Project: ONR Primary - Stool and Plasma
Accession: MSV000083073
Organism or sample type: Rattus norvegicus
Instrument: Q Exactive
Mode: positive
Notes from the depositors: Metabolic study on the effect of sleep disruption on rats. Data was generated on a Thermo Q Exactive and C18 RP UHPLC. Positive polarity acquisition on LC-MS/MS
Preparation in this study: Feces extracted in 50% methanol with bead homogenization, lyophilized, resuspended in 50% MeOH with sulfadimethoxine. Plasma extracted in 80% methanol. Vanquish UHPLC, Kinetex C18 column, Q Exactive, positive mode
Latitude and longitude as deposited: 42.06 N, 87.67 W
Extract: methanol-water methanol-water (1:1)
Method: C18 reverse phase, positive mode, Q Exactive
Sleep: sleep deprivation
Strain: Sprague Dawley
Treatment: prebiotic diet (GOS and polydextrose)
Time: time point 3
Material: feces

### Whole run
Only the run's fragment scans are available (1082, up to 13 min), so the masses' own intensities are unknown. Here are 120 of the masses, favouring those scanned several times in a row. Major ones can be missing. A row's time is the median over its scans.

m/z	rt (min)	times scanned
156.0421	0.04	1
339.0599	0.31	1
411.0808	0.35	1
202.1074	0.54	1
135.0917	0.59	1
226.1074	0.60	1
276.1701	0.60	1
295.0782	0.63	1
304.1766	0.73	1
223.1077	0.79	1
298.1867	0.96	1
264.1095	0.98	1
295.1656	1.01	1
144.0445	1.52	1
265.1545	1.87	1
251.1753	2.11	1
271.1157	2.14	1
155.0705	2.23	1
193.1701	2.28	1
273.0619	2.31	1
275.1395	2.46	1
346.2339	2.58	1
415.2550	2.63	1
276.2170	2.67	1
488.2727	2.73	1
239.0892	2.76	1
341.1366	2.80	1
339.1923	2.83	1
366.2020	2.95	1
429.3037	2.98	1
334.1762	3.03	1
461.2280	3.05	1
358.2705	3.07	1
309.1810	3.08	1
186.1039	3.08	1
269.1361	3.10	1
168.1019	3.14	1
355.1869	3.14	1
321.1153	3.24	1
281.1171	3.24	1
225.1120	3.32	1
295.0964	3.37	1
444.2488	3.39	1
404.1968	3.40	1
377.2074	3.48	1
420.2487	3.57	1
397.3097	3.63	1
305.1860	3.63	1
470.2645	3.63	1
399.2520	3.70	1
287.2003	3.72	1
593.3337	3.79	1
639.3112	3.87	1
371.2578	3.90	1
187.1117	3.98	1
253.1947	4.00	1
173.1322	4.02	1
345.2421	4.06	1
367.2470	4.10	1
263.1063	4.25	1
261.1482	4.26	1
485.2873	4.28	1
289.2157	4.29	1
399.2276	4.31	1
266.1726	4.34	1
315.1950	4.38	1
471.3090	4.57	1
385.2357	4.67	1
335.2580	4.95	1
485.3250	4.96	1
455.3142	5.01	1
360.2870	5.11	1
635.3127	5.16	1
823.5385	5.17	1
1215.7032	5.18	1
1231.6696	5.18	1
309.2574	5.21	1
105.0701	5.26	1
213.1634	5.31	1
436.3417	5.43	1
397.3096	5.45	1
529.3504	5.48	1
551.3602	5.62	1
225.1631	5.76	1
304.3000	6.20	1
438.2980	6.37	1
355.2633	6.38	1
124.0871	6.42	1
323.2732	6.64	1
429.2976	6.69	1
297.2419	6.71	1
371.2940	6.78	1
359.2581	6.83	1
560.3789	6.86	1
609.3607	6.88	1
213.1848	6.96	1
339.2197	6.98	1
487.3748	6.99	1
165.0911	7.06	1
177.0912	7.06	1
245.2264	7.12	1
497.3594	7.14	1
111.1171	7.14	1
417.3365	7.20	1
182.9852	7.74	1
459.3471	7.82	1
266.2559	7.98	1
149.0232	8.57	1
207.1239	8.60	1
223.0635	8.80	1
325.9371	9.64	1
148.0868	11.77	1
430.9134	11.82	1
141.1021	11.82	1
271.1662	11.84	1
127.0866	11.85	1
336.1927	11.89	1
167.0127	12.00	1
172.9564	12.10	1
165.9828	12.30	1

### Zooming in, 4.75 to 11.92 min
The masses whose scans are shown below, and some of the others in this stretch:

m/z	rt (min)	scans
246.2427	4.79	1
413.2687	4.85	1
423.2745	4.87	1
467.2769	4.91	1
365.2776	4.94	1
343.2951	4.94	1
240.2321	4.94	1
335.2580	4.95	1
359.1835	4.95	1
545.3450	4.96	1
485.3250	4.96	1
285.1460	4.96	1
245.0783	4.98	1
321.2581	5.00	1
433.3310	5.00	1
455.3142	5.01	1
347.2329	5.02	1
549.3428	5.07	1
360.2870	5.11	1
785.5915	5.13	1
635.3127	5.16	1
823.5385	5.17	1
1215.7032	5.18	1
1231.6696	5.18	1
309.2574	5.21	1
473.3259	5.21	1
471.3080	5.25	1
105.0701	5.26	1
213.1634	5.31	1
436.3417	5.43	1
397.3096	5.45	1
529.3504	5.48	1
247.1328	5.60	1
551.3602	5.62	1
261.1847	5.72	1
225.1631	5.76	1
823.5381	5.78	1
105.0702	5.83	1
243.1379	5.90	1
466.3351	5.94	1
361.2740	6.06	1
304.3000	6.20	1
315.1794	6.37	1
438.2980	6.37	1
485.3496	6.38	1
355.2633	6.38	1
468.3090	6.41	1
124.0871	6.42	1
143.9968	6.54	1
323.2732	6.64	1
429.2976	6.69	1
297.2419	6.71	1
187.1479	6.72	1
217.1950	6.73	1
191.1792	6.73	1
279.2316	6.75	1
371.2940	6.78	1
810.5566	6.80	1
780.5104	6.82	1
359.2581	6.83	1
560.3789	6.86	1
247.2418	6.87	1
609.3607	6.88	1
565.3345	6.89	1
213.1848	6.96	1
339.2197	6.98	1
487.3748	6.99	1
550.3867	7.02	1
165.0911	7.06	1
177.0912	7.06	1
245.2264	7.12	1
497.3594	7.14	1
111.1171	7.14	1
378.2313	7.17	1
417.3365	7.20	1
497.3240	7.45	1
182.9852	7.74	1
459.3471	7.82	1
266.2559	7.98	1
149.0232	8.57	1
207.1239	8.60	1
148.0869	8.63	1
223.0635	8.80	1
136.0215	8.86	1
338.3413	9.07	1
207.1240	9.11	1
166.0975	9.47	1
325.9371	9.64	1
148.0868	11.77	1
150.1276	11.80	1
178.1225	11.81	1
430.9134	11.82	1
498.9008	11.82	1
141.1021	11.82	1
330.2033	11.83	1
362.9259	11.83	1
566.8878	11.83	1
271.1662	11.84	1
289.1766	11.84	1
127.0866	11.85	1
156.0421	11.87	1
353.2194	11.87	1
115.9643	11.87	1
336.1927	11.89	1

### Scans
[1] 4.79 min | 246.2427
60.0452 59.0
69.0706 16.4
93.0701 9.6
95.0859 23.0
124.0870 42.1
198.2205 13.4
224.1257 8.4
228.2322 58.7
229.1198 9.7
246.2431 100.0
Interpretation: Composition C14H32NO2+; not identified further.
Assigned peaks:
m/z 60.0452 C2H6NO+
m/z 69.0706 C5H9+
m/z 93.0701 C7H9+
m/z 95.0859 C7H11+
m/z 228.2322 C14H30NO+ loss of H2O
m/z 246.2431 C14H32NO2+ (precursor)

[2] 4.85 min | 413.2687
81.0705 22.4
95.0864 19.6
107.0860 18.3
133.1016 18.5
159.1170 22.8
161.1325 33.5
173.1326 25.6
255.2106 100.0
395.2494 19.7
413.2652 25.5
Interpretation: Composition C26H37O4+; not identified further. Likely class: Steroids and steroid derivatives.
Assigned peaks:
m/z 81.0705 C6H9+
m/z 95.0864 C7H11+
m/z 107.0860 C8H11+
m/z 133.1016 C10H13+
m/z 159.1170 C12H15+
m/z 161.1325 C12H17+
m/z 173.1326 C13H17+
m/z 255.2106 C19H27+
m/z 413.2652 C26H37O4+ (precursor)

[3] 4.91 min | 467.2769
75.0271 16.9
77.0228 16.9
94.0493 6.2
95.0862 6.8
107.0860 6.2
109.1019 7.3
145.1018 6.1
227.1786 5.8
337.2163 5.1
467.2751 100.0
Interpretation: Composition C27H40NaO5+; not identified further. Another ion of the same compound would help confirm this.

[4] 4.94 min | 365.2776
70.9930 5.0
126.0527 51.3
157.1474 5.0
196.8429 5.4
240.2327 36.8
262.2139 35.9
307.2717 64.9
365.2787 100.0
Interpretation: Lauramidopropyl betaine, CCCCCCCCCCCC(=O)NCCC[N+](C)(C)CC(=O)[O-] or a close isomer (C19H38N2O3, [M+Na]+). Likely class: Carboxylic acids and derivatives.
Assigned peaks:
m/z 126.0527 C4H9NNaO2+
m/z 240.2327 C15H30NO+
m/z 262.2139 C15H29NNaO+
m/z 307.2717 C17H36N2NaO+ loss of C2H2O2
m/z 365.2787 C19H38N2NaO3+ (precursor)

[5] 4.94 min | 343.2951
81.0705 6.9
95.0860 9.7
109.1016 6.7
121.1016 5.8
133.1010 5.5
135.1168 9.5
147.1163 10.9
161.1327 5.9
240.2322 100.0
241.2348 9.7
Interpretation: Elutes with scan 4, and together they fit one molecule, C19H38N2O3, as [M+Na]+ there and [M+H]+ here. The ion is then C19H39N2O3+.
Assigned peaks:
m/z 81.0705 C6H9+
m/z 95.0860 C7H11+
m/z 109.1016 C8H13+
m/z 121.1016 C9H13+
m/z 133.1010 C10H13+
m/z 135.1168 C10H15+
m/z 147.1163 C11H15+
m/z 161.1327 C12H17+
m/z 240.2322 C15H30NO+

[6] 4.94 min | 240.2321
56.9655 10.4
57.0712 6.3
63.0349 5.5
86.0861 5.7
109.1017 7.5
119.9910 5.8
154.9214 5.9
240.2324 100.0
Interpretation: Ion formula probably C15H30NO+. A better scan would help confirm this.

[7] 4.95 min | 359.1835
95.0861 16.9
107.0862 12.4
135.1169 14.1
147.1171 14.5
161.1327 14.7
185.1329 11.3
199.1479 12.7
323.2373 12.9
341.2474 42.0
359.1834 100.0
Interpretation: Likely formula C19H28O5 ([M+Na]+, ion C19H28NaO5+).
Assigned peaks:
m/z 95.0861 C7H11+
m/z 107.0862 C8H11+
m/z 135.1169 C10H15+
m/z 147.1171 C11H15+
m/z 161.1327 C12H17+
m/z 185.1329 C14H17+
m/z 199.1479 C15H19+
m/z 359.1834 C19H28NaO5+ (precursor)

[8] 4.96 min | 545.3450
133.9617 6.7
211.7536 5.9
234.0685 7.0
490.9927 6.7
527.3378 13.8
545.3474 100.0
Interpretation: Ion formula probably C30H50NaO7+.

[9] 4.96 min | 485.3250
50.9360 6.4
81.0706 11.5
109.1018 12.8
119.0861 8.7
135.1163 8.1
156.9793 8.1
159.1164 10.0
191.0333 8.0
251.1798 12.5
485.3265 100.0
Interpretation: Ion formula probably C30H45O5+. A better scan would help confirm this.
Assigned peaks:
m/z 81.0706 C6H9+
m/z 109.1018 C8H13+
m/z 119.0861 C9H11+
m/z 135.1163 C10H15+
m/z 159.1164 C12H15+
m/z 191.0333 C10H7O4+
m/z 251.1798 C19H23+
m/z 485.3265 C30H45O5+ (precursor)

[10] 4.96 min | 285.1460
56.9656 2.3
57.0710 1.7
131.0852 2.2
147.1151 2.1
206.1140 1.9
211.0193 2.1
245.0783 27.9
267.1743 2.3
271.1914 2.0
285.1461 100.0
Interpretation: Ion formula probably C16H22NaO3+. A better scan would help confirm this.

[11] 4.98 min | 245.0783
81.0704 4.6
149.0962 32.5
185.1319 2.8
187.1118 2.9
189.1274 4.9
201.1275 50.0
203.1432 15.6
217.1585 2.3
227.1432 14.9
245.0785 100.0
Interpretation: Ion formula probably C12H14NaO4+. Another ion of the same compound would help confirm this.

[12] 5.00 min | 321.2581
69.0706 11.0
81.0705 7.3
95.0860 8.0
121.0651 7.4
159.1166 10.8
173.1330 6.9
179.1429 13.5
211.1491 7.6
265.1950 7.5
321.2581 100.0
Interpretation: Ion formula probably C24H33+. A better scan would help confirm this.
Chance of each structure for C24H36O2 [M+H-2H2O]+:
26% CC12CCC(O)CC1=CC(O)C1C2CCC2(C)C(C3=CCCC3)CCC12
5% CC#CC(C)(O)C1CCC2C3CC=C4CC(O)CCC4(C)C3CCC21C
5% CC12CCC(C3=CCCC3)CC1=CC(O)C1C2CCC2(C)C(O)CCC12
3% C=CCC1(O)CC2C3CC=C4CC(O)CCC4(C)C3CCC2(C)C1=CC
61% not listed
Assigned peaks:
m/z 69.0706 C5H9+
m/z 81.0705 C6H9+
m/z 95.0860 C7H11+
m/z 159.1166 C12H15+
m/z 173.1330 C13H17+
m/z 211.1491 C16H19+
m/z 265.1950 C20H25+ loss of C4H8
m/z 321.2581 C24H33+ (precursor)

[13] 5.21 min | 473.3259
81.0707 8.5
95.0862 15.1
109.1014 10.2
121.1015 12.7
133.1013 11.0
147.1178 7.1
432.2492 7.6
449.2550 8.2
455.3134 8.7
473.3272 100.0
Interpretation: Composition C29H45O5+; not identified further.
Chance of each structure for C29H44O5 [M+H]+:
15% CC(=O)OC1OC=C2CCC3C4(C)CCC5C(C)(C)CCCC5(C)C4CC(OC(C)=O)C3(C)C21
85% not listed
Assigned peaks:
m/z 81.0707 C6H9+
m/z 95.0862 C7H11+
m/z 109.1014 C8H13+
m/z 121.1015 C9H13+
m/z 133.1013 C10H13+
m/z 147.1178 C11H15+
m/z 473.3272 C29H45O5+ (precursor)

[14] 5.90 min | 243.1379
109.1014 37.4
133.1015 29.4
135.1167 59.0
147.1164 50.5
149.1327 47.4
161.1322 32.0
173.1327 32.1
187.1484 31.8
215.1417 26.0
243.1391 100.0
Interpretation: Ion formula probably C16H19O2+.
Assigned peaks:
m/z 109.1014 C8H13+
m/z 133.1015 C10H13+
m/z 135.1167 C10H15+
m/z 147.1164 C11H15+ loss of C5H4O2
m/z 161.1322 C12H17+ loss of C4H2O2
m/z 173.1327 C13H17+ loss of C3H2O2
m/z 187.1484 C14H19+ loss of C2O2
m/z 243.1391 C16H19O2+ (precursor)

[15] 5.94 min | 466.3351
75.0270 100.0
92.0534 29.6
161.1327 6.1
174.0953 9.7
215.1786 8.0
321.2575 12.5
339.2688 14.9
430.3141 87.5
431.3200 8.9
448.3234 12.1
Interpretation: Level 3: related to the [M+H]+ ion of a known compound, CSCCCNC(=O)CCC(C)C1CCC2C3C(O)CC4CC(O)CCC4(C)C3CCC12C, with -CH2 (-14.0157 Da). That gives C27H47NO3S ([M+H]+). Reads as one CH2 fewer (demethylated form or lower homolog). The link is tentative.
Assigned peaks:
m/z 75.0270 C3H7S+
m/z 92.0534 C3H10NS+
m/z 161.1327 C12H17+
m/z 174.0953 C8H16NOS+
m/z 321.2575 C24H33+
m/z 339.2688 C24H35O+
m/z 430.3141 C27H44NOS+ loss of 2 H2O

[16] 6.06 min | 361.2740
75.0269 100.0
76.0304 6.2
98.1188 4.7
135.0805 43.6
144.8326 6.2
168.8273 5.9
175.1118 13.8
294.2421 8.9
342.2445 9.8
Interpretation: Composition C23H37O3+; not identified further. A better scan would help confirm this. Much of the strong signal is not assigned to this ion.

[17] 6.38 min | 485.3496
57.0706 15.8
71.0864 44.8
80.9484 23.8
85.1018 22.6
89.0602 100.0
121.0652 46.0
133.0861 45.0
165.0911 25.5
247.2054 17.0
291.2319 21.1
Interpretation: Tentatively CCCCCCCCCc1ccc(OCCOCCOCCOCCOCCOCCO)cc1 or a related isomer (C27H48O7, [M+H]+). Likely class: Phenol ethers.
Chance of each structure for C27H48O7 [M+H]+:
17% CCCCCCCCCc1ccc(OCCOCCOCCOCCOCCOCCO)cc1
12% CCCCCCC(C)(C)c1ccc(OCCOCCOCCOCCOCCOCCO)cc1
4% CCC(C)CCC(CC)c1ccc(OCCOCCOCCOCCOCCOCCO)cc1
67% not listed
Assigned peaks:
m/z 57.0706 C4H9+
m/z 71.0864 C5H11+
m/z 85.1018 C6H13+
m/z 121.0652 C8H9O+
m/z 165.0911 C10H13O2+
m/z 247.2054 C17H27O+
m/z 291.2319 C19H31O2+

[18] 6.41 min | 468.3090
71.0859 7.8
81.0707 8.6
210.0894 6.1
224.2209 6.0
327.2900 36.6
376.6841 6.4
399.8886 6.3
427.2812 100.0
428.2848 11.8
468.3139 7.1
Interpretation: Precursor ion composition C22H47NO7P+; no structure assigned.
Assigned peaks:
m/z 71.0859 C5H11+
m/z 81.0707 C6H9+
m/z 210.0894 C7H17NO4P+
m/z 327.2900 C20H39O3+
m/z 427.2812 C20H44O7P+ loss of C2H3N
m/z 468.3139 C22H47NO7P+ (precursor)

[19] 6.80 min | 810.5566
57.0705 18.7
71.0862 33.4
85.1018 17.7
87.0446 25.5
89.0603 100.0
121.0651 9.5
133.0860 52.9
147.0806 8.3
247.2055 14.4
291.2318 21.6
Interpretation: Likely formula C41H76O14 ([M+NH4]+, ion C41H80NO14+). Likely class: Phenol ethers.
Chance of each structure for C41H76O14 [M+NH4]+:
46% CCCCCCCCCc1ccc(OCCOCCOCCOCCOCCOCCOCCOCCOCCOCCOCCOCCOCCO)cc1
7% CCCCCCC(C)(C)c1ccc(OCCOCCOCCOCCOCCOCCOCCOCCOCCOCCOCCOCCOCCO)cc1
5% CCC(C)CCC(CC)c1ccc(OCCOCCOCCOCCOCCOCCOCCOCCOCCOCCOCCOCCOCCO)cc1
4% CCCCCC(C)(CC)c1ccc(OCCOCCOCCOCCOCCOCCOCCOCCOCCOCCOCCOCCOCCO)cc1
38% not listed
Assigned peaks:
m/z 57.0705 C4H9+
m/z 71.0862 C5H11+
m/z 85.1018 C6H13+
m/z 87.0446 C4H7O2+
m/z 89.0603 C4H9O2+
m/z 121.0651 C8H9O+
m/z 133.0860 C6H13O3+
m/z 147.0806 C10H11O+
m/z 247.2055 C17H27O+
m/z 291.2318 C19H31O2+

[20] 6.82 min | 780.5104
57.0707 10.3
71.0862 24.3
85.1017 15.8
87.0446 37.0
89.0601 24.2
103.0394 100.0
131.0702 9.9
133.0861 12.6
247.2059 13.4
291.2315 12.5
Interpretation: Likely formula C39H70O14 ([M+NH4]+, ion C39H74NO14+). Likely class: Phenol ethers.
Chance of each structure for C39H70O14 [M+NH4]+:
43% CCCCCCCCCc1ccc(OCCOCCOCCOCCOCCOCCOCCOCCOCCOCCOCCOCC(=O)O)cc1
6% CCC(C)CCC(CC)c1ccc(OCCOCCOCCOCCOCCOCCOCCOCCOCCOCCOCCOCC(=O)O)cc1
51% not listed
Assigned peaks:
m/z 57.0707 C4H9+
m/z 71.0862 C5H11+
m/z 85.1017 C6H13+
m/z 87.0446 C4H7O2+
m/z 89.0601 C4H9O2+
m/z 103.0394 C4H7O3+
m/z 131.0702 C6H11O3+
m/z 133.0861 C6H13O3+
m/z 247.2059 C17H27O+
m/z 291.2315 C19H31O2+

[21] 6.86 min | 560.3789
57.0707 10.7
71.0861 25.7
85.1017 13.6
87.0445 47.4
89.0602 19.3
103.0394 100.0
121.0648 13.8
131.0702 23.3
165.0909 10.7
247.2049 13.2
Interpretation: Tentatively CCCCCCCCCc1ccc(OCCOCCOCCOCCOCCOCCOCC(=O)O)cc1 or a related isomer (C29H50O9, [M+NH4]+).
Chance of each structure for C29H50O9 [M+NH4]+:
36% CCCCCCCCCc1ccc(OCCOCCOCCOCCOCCOCCOCC(=O)O)cc1
8% CCC(C)CCC(CC)c1ccc(OCCOCCOCCOCCOCCOCCOCC(=O)O)cc1
56% not listed
Assigned peaks:
m/z 57.0707 C4H9+
m/z 71.0861 C5H11+
m/z 85.1017 C6H13+
m/z 87.0445 C4H7O2+
m/z 89.0602 C4H9O2+
m/z 103.0394 C4H7O3+
m/z 121.0648 C8H9O+
m/z 131.0702 C6H11O3+
m/z 165.0909 C10H13O2+

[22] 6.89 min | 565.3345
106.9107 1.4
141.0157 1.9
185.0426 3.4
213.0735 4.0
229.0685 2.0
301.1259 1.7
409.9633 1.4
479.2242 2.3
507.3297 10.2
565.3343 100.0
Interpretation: Elutes with scan 21, and together they fit one molecule, C29H50O9, as [M+NH4]+ there and [M+Na]+ here. So this ion is probably C29H50NaO9+.
Chance of each structure for C29H50O9 [M+Na]+:
9% CCCCCCC(C)(C)c1ccc(OCCOCCOCCOCCOCCOCCOCC(=O)O)cc1 (in silico)
5% CCC(C)CCC(CC)c1ccc(OCCOCCOCCOCCOCCOCCOCC(=O)O)cc1
86% not listed
Assigned peaks:
m/z 141.0157 C4H6NaO4+
m/z 185.0426 C6H10NaO5+
m/z 213.0735 C8H14NaO5+
m/z 229.0685 C8H14NaO6+
m/z 301.1259 C12H22NaO7+
m/z 507.3297 C27H48NaO7+ loss of C2H2O2
m/z 565.3343 C29H50NaO9+ (precursor)

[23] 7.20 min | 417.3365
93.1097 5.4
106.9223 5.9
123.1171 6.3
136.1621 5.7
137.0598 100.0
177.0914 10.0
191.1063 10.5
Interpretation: Ion formula probably C27H45O3+.
Assigned peaks:
m/z 123.1171 C9H15+
m/z 137.0598 C8H9O2+
m/z 177.0914 C11H13O2+
m/z 191.1063 C12H15O2+

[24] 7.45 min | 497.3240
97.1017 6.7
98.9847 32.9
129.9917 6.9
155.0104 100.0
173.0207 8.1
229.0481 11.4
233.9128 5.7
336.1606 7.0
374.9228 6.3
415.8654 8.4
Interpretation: A weak lead: LPG O-18:1, C24H49O8P, [M+H]+.
Assigned peaks:
m/z 97.1017 C7H13+
m/z 98.9847 H4O4P+
m/z 155.0104 C3H8O5P+
m/z 173.0207 C3H10O6P+
m/z 229.0481 C6H14O7P+

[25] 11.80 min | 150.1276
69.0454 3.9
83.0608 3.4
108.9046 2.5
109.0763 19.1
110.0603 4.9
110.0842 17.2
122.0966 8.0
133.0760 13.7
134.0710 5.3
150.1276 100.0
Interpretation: Composition C10H16N+; not identified further.

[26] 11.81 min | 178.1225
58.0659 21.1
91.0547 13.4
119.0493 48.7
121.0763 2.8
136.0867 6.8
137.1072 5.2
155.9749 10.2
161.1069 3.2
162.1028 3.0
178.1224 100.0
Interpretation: Likely formula C11H16NO ([M]+, ion C11H16NO+).
Chance of each structure for C11H16NO [M]+:
15% trimethyl(phenacyl)azanium, C[N+](C)(C)CC(=O)c1ccccc1
13% (2-formylphenyl)methyl-trimethylazanium, C[N+](C)(C)Cc1ccccc1C=O
4% (4-formylphenyl)methyl-trimethylazanium, C[N+](C)(C)Cc1ccc(C=O)cc1
68% not listed
Assigned peaks:
m/z 58.0659 C3H8N+
m/z 91.0547 C7H7+ loss of C4H9NO
m/z 119.0493 C8H7O+ loss of C3H9N
m/z 178.1224 C11H16NO+ (precursor)

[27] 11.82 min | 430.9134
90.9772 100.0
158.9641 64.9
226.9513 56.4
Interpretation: Reads as salt cluster ion.

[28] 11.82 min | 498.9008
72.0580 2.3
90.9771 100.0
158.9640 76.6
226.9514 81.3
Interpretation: Reads as salt cluster ion.

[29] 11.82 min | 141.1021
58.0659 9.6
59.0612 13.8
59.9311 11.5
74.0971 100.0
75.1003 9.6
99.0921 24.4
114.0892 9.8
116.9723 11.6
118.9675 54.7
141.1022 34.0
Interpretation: Likely formula C7H12N2O ([M+H]+, ion C7H13N2O+).
Assigned peaks:
m/z 58.0659 C3H8N+ loss of C4H5NO
m/z 59.0612 C2H7N2+ loss of C5H6O
m/z 74.0971 C4H12N+ loss of C3HNO
m/z 99.0921 C5H11N2+ loss of C2H2O
m/z 141.1022 C7H13N2O+ (precursor)

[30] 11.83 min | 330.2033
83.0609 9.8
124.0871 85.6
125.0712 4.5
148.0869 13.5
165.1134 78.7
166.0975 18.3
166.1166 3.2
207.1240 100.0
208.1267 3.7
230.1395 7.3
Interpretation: Ion formula probably C16H24N7O+. Another ion of the same compound would help confirm this.
Assigned peaks:
m/z 83.0609 C4H7N2+
m/z 124.0871 C6H10N3+
m/z 125.0712 C6H9N2O+
m/z 148.0869 C8H10N3+
m/z 165.1134 C8H13N4+
m/z 166.0975 C8H12N3O+
m/z 207.1240 C10H15N4O+
m/z 230.1395 C12H16N5+

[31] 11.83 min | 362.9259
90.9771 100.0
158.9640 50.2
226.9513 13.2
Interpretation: Reads as salt cluster ion.

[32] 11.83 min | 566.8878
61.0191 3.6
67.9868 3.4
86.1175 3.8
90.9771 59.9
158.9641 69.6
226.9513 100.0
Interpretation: Reads as salt cluster ion.

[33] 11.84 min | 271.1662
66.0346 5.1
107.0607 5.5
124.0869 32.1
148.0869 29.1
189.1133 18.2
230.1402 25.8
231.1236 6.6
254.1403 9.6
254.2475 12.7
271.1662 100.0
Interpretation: Ion formula probably C14H19N6+.
Assigned peaks:
m/z 66.0346 C4H4N+
m/z 107.0607 C6H7N2+
m/z 124.0869 C6H10N3+
m/z 148.0869 C8H10N3+
m/z 189.1133 C10H13N4+ loss of C4H6N2
m/z 230.1402 C12H16N5+ loss of C2H3N
m/z 254.1403 C14H16N5+ loss of NH3
m/z 271.1662 C14H19N6+ (precursor)

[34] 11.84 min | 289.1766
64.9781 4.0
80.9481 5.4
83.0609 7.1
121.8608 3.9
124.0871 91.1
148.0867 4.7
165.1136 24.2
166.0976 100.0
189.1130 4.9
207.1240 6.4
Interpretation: Likely formula C14H20N6O ([M+H]+, ion C14H21N6O+). A better scan would help confirm this.
Assigned peaks:
m/z 83.0609 C4H7N2+
m/z 124.0871 C6H10N3+
m/z 148.0867 C8H10N3+
m/z 165.1136 C8H13N4+
m/z 166.0976 C8H12N3O+
m/z 189.1130 C10H13N4+
m/z 207.1240 C10H15N4O+ loss of C4H6N2

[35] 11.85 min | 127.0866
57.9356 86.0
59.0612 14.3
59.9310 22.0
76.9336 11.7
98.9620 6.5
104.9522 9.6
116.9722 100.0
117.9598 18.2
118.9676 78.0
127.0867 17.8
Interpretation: Likely formula C6H10N2O ([M+H]+, ion C6H11N2O+). Much of the strong signal is not assigned to this ion.

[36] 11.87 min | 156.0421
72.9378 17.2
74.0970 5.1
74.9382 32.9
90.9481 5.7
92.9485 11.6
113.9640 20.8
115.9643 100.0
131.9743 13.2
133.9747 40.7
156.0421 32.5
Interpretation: Reads as inorganic or metal-containing ion.

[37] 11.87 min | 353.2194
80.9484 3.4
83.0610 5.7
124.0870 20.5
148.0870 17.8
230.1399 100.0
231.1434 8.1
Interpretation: Ion formula probably C18H25N8+. Another ion of the same compound would help confirm this.
Assigned peaks:
m/z 83.0610 C4H7N2+
m/z 124.0870 C6H10N3+
m/z 148.0870 C8H10N3+
m/z 230.1399 C12H16N5+

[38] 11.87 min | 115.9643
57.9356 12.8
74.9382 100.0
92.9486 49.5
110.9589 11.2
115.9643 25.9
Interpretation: Reads as inorganic or metal-containing ion.

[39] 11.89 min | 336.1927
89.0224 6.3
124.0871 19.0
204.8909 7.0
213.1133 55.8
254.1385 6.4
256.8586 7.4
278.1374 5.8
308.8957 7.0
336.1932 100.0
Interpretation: Likely formula C18H21N7 ([M+H]+, ion C18H22N7+). A better scan would help confirm this.
Assigned peaks:
m/z 124.0871 C6H10N3+
m/z 213.1133 C12H13N4+
m/z 336.1932 C18H22N7+ (precursor)

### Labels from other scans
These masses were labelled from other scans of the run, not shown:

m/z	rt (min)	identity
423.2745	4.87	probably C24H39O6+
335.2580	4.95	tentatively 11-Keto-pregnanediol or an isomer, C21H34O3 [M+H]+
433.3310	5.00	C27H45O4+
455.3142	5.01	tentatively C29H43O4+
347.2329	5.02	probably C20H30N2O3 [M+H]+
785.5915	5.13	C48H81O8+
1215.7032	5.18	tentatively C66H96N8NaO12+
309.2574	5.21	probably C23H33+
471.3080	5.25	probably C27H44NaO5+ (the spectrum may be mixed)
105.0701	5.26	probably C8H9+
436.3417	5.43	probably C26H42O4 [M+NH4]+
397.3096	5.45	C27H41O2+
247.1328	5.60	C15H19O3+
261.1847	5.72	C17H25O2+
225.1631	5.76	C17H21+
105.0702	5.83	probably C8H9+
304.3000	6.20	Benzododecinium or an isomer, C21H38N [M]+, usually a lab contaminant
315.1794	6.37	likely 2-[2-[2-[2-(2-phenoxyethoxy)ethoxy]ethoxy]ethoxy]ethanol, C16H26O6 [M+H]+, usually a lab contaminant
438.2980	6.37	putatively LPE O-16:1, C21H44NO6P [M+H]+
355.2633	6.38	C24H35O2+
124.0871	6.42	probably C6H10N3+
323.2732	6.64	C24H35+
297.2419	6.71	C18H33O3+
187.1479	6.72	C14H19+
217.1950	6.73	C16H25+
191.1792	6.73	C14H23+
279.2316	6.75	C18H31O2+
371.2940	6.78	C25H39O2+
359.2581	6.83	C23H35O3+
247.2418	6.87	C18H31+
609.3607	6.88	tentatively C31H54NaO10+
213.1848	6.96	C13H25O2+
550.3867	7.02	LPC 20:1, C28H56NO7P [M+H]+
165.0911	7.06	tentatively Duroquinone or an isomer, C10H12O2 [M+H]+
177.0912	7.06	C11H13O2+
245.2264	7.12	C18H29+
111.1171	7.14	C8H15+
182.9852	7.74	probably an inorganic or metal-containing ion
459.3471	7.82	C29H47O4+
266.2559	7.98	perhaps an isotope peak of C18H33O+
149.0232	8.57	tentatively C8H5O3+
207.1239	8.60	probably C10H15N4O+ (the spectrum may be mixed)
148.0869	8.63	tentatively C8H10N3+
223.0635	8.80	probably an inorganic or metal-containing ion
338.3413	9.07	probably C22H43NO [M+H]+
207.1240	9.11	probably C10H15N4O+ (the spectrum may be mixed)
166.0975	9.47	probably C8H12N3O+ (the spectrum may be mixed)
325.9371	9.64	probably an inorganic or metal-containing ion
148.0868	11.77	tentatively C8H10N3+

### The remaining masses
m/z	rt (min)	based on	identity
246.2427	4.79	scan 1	C14H32NO2+
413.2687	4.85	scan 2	C26H37O4+
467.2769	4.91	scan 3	probably C27H40NaO5+
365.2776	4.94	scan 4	Lauramidopropyl betaine or an isomer, C19H38N2O3 [M+Na]+, usually a lab contaminant
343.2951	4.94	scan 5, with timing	probably [M+H]+ of the molecule that gives 365.2776 (Lauramidopropyl betaine or an isomer), usually a lab contaminant
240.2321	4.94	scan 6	tentatively C15H30NO+
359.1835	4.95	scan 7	probably C19H28O5 [M+Na]+
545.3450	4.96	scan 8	tentatively C30H50NaO7+
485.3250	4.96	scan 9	tentatively C30H45O5+
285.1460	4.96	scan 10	tentatively C16H22NaO3+
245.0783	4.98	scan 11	tentatively C12H14NaO4+
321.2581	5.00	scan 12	tentatively C24H33+
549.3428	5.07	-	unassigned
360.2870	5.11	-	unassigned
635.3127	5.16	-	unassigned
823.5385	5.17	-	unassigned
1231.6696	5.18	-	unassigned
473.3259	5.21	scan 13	C29H45O5+
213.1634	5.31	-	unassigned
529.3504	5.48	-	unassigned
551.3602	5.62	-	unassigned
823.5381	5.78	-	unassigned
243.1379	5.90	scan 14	tentatively C16H19O2+
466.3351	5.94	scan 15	probably C27H47NO3S [M+H]+
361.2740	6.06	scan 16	probably C23H37O3+ (the spectrum may be mixed)
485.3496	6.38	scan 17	tentatively CCCCCCCCCc1ccc(OCCOCCOCCOCCOCCOCCO)cc1 or an isomer, C27H48O7 [M+H]+, usually a lab contaminant
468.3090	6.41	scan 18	C22H47NO7P+
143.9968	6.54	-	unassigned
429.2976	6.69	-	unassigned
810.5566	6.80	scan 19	probably C41H76O14 [M+NH4]+
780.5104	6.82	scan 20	probably C39H70O14 [M+NH4]+, in a PEG-type series, so probably a contaminant
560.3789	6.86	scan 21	tentatively CCCCCCCCCc1ccc(OCCOCCOCCOCCOCCOCCOCC(=O)O)cc1 or an isomer, C29H50O9 [M+NH4]+, usually a lab contaminant
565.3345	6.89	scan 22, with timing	probably [M+Na]+ of the molecule that gives 560.3789 (C29H50O9), usually a lab contaminant
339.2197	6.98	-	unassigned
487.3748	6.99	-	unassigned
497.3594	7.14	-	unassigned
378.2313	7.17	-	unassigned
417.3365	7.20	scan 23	tentatively C27H45O3+
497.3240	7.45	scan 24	tentatively LPG O-18:1, C24H49O8P [M+H]+
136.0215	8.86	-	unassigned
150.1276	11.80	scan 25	probably C10H16N+
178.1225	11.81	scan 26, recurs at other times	probably C11H16NO [M]+ (perhaps background, or a peak's tail)
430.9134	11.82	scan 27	probably a salt cluster ion
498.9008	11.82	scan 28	probably a salt cluster ion
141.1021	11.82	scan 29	probably C7H12N2O [M+H]+
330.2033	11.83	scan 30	tentatively C16H24N7O+
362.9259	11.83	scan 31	probably a salt cluster ion
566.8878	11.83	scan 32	probably a salt cluster ion
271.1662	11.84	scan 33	tentatively C14H19N6+
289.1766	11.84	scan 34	probably C14H20N6O [M+H]+
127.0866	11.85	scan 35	probably C6H10N2O [M+H]+ (the spectrum may be mixed)
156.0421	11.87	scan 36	probably an inorganic or metal-containing ion
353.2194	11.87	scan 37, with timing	probably [M+NH4]+ of the molecule that gives 336.1927 (C18H21N7)
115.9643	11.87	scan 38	probably an inorganic or metal-containing ion
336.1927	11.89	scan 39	probably C18H21N7 [M+H]+

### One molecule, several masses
- At 4.94 min, 2 masses probably come from one molecule, Lauramidopropyl betaine or an isomer (C19H38N2O3), usually a lab contaminant: 365.2776 [M+Na]+ and 343.2951 [M+H]+.
- At 6.86 min, 2 masses probably come from one molecule, tentatively CCCCCCCCCc1ccc(OCCOCCOCCOCCOCCOCCOCC(=O)O)cc1 or an isomer (C29H50O9), usually a lab contaminant: 560.3789 [M+NH4]+ and 565.3345 [M+Na]+.
- At 11.89 min, 2 masses probably come from one molecule, C18H21N7: 336.1927 [M+H]+ and 353.2194 [M+NH4]+.